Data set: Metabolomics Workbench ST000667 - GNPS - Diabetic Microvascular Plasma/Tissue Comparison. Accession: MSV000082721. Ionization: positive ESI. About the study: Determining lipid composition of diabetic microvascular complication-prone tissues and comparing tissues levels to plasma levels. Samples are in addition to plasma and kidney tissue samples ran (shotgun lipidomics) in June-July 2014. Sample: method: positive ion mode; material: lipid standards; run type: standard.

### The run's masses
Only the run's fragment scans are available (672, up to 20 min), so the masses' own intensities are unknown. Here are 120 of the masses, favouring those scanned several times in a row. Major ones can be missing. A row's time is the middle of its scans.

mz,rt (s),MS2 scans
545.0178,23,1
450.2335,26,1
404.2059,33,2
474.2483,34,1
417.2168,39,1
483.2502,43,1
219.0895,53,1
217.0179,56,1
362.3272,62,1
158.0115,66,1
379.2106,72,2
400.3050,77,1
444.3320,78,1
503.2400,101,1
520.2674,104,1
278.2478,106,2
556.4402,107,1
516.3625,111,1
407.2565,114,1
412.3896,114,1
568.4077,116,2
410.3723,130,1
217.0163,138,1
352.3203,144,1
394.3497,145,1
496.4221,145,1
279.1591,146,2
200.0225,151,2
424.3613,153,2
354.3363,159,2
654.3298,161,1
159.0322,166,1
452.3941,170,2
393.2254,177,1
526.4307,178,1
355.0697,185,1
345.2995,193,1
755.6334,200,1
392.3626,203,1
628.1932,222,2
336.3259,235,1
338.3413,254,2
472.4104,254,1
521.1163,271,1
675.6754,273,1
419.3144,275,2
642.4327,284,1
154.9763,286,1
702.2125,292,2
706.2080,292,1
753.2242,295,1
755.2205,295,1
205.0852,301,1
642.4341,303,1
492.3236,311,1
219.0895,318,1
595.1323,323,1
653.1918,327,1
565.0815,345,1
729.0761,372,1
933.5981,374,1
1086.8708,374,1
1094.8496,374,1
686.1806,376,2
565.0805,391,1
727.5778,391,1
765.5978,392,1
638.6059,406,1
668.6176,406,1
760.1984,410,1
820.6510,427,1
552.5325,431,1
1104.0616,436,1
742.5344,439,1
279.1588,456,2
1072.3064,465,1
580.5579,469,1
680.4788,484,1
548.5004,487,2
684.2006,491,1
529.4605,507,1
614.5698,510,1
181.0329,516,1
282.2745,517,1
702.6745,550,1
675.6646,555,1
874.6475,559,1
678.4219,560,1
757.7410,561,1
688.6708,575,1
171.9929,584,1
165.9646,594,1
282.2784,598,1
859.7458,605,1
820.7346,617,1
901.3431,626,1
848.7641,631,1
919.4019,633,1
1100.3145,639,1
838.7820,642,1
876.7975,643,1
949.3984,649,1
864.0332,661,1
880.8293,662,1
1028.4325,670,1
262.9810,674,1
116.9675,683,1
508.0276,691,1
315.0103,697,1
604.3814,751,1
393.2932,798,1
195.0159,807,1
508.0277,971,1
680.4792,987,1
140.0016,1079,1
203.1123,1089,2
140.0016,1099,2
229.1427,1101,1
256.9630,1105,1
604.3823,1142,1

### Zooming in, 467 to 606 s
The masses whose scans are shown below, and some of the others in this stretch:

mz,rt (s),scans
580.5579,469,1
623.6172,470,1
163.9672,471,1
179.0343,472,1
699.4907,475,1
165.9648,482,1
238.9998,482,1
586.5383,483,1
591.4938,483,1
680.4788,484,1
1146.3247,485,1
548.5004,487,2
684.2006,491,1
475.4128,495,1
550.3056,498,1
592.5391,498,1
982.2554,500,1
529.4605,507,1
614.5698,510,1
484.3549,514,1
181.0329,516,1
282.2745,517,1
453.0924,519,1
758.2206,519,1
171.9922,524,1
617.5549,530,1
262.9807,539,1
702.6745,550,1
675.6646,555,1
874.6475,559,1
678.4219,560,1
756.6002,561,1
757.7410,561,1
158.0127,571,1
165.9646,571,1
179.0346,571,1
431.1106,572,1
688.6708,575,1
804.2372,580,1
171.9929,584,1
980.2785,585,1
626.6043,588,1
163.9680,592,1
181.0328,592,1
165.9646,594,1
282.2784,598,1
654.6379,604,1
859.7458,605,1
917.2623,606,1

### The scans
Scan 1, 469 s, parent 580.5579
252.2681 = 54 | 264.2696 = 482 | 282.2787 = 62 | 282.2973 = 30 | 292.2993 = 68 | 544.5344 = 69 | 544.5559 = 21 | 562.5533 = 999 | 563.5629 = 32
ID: Tentatively the lipid Cer 37:1;O2 (C37H73NO3, [M+H]+). Estimated probability 0.69.
Peaks: m/z 252.2681 C17H34N+; m/z 264.2696 C18H34N+; m/z 282.2787 C18H36NO+; m/z 292.2993 C20H38N+; m/z 562.5533 C37H72NO2+

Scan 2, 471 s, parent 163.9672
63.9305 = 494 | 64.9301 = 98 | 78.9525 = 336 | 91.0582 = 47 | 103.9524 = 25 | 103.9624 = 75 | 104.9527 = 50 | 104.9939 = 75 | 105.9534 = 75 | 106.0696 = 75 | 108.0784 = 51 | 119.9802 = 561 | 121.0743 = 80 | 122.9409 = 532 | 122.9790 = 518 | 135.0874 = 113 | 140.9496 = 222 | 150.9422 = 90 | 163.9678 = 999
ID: Likely inorganic or metal-containing ion. Estimated probability 0.80.

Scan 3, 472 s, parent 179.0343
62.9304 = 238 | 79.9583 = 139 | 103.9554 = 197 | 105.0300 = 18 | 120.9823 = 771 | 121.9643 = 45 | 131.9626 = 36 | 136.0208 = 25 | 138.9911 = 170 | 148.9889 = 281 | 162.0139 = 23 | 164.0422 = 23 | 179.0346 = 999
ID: Likely inorganic or metal-containing ion. Estimated probability 0.80.

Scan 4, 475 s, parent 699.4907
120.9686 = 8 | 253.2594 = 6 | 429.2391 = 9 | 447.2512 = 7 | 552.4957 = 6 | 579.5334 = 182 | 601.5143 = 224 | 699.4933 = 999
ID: Likely formula C37H73O8P ([M+Na]+, ion C37H73NaO8P+). Estimated probability 0.80. Likely class: Glycerophospholipids.
Peaks: m/z 429.2391 C20H39NaO6P+; m/z 579.5334 C35H72NaO4+; m/z 601.5143 C37H70NaO4+; m/z 699.4933 precursor

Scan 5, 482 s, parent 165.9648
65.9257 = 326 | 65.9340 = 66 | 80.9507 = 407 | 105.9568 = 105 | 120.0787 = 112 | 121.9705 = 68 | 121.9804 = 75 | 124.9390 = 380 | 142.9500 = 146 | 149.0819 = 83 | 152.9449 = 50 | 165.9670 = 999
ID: Likely inorganic or metal-containing ion. Estimated probability 0.80.

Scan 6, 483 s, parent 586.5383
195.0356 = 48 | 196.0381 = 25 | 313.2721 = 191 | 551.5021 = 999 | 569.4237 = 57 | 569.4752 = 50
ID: Tentative composition C35H72NO5+.
Peaks: m/z 313.2721 C19H37O3+; m/z 551.5021 C35H67O4+

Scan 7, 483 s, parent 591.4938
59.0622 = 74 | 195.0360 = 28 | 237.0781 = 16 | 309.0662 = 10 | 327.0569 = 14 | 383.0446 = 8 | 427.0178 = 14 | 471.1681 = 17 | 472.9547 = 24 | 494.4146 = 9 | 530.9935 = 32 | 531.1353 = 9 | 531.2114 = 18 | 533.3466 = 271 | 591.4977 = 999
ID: Ion formula C35H68NaO5+; adduct and structure open. Another ion of the same compound would help confirm this.

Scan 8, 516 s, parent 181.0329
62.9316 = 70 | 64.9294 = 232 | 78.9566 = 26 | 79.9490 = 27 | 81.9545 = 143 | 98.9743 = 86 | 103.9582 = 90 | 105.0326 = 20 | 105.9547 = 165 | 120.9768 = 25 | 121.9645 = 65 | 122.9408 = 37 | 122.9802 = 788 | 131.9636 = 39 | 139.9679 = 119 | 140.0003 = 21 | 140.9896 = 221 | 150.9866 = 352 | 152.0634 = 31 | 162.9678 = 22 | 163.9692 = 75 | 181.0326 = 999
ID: Likely inorganic or metal-containing ion. Estimated probability 0.80.

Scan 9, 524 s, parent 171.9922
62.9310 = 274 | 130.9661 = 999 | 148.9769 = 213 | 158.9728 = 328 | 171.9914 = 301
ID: Likely inorganic or metal-containing ion. Estimated probability 0.80.

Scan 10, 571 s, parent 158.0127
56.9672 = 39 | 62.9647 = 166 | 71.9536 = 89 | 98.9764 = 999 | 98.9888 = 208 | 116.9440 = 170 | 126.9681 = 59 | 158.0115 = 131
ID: Likely inorganic or metal-containing ion. Estimated probability 0.80.

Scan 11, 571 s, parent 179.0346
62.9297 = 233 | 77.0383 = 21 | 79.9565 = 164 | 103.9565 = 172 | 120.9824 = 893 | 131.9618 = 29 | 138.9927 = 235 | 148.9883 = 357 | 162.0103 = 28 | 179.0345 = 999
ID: Reads as iron adduct ion (FeC3H13N3O2+). Estimated probability 0.79.

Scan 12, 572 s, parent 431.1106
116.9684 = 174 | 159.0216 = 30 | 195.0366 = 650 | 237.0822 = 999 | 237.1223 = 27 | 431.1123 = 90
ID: Formula: undetermined. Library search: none.

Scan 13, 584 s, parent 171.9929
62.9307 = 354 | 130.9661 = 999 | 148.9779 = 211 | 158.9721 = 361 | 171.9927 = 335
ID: Likely inorganic or metal-containing ion. Estimated probability 0.80.

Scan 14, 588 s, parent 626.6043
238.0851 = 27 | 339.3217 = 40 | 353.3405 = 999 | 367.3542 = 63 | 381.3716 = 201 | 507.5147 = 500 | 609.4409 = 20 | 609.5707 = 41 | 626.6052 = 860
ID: Formula candidates: C39H80NO4+ 0.79. If C39H80NO4+: fragments: 507.5147 C34H67O2+, 381.3716 C25H49O2+, 367.3542 C24H47O2+, 353.3405 C23H45O2+. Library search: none.

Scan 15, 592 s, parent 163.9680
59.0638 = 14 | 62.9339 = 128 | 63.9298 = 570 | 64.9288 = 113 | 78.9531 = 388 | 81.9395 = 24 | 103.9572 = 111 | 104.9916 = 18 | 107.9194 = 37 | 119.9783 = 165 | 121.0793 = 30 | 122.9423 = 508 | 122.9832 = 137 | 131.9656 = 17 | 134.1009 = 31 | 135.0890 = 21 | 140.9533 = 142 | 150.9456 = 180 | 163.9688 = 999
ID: Likely inorganic or metal-containing ion. Estimated probability 0.80.

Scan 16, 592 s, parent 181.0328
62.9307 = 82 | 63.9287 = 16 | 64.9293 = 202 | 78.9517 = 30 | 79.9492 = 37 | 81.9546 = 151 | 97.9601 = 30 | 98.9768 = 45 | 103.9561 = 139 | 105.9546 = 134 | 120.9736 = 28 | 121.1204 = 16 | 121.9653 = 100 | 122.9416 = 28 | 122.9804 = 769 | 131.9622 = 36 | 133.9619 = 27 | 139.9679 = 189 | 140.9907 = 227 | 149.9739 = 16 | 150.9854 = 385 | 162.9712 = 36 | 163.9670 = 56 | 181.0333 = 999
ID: Likely inorganic or metal-containing ion. Estimated probability 0.80.

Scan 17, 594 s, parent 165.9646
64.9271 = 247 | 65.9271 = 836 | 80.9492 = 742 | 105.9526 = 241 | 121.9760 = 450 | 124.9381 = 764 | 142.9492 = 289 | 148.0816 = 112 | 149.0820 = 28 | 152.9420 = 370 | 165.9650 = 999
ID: Likely inorganic or metal-containing ion. Estimated probability 0.80.

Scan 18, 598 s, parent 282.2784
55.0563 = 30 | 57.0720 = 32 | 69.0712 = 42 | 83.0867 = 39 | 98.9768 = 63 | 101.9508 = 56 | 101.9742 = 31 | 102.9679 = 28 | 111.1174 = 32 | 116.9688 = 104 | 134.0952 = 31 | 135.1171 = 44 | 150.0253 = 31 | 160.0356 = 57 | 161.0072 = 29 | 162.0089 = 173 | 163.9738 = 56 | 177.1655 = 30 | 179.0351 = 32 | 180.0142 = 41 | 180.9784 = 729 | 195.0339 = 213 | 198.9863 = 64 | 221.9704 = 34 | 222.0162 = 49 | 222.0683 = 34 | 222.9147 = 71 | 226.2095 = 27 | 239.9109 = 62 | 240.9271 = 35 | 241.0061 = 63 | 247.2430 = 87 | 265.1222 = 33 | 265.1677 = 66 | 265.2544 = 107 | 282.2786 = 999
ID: Tentative composition C18H36NO+.

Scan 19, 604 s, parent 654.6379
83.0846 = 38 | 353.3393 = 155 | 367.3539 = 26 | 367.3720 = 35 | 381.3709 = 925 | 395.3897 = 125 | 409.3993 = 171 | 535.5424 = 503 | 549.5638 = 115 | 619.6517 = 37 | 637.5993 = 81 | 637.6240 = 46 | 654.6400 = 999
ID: Formula candidates: C41H84NO4+ 0.84. If C41H84NO4+: peaks explained: 549.5638 C37H73O2+, 535.5424 C36H71O2+, 395.3897 C26H51O2+, 381.3709 C25H49O2+, 353.3393 C23H45O2+, 83.0846 C6H11+. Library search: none.

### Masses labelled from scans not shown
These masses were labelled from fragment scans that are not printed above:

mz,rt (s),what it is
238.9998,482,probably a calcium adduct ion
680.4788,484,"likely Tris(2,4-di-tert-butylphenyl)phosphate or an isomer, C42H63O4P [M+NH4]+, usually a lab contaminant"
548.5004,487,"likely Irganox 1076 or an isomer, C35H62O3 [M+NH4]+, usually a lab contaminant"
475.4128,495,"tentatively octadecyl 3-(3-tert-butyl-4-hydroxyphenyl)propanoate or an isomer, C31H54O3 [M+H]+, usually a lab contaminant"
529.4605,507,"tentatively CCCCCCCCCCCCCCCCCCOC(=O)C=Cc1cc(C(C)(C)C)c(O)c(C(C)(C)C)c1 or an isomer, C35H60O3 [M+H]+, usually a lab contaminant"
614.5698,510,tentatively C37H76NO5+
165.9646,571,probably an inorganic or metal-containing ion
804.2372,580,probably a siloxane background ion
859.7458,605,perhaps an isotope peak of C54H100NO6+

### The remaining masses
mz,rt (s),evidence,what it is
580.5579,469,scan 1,"tentatively Cer 37:1;O2, C37H73NO3 [M+H]+"
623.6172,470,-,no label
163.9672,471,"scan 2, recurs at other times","probably an inorganic or metal-containing ion (perhaps background, or a peak's tail)"
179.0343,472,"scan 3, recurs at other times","probably an inorganic or metal-containing ion (perhaps background, or a peak's tail)"
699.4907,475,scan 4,probably C37H73O8P [M+Na]+
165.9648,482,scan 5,probably an inorganic or metal-containing ion
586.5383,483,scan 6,tentatively C35H72NO5+
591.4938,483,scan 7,probably C35H68NaO5+
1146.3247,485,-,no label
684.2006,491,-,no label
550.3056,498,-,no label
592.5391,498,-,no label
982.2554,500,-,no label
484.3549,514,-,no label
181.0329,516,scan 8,probably an inorganic or metal-containing ion
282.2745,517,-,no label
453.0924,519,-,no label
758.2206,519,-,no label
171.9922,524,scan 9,probably an inorganic or metal-containing ion
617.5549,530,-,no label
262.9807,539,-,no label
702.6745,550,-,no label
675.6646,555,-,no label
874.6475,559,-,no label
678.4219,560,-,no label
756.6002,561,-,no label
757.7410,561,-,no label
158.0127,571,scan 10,probably an inorganic or metal-containing ion
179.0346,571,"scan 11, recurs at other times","probably an iron adduct ion (perhaps background, or a peak's tail)"
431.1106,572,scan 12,no label
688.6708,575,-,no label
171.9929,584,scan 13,probably an inorganic or metal-containing ion
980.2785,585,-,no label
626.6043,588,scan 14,no label
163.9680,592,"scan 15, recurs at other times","probably an inorganic or metal-containing ion (perhaps background, or a peak's tail)"
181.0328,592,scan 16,probably an inorganic or metal-containing ion
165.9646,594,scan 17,probably an inorganic or metal-containing ion
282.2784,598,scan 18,tentatively C18H36NO+
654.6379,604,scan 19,no label
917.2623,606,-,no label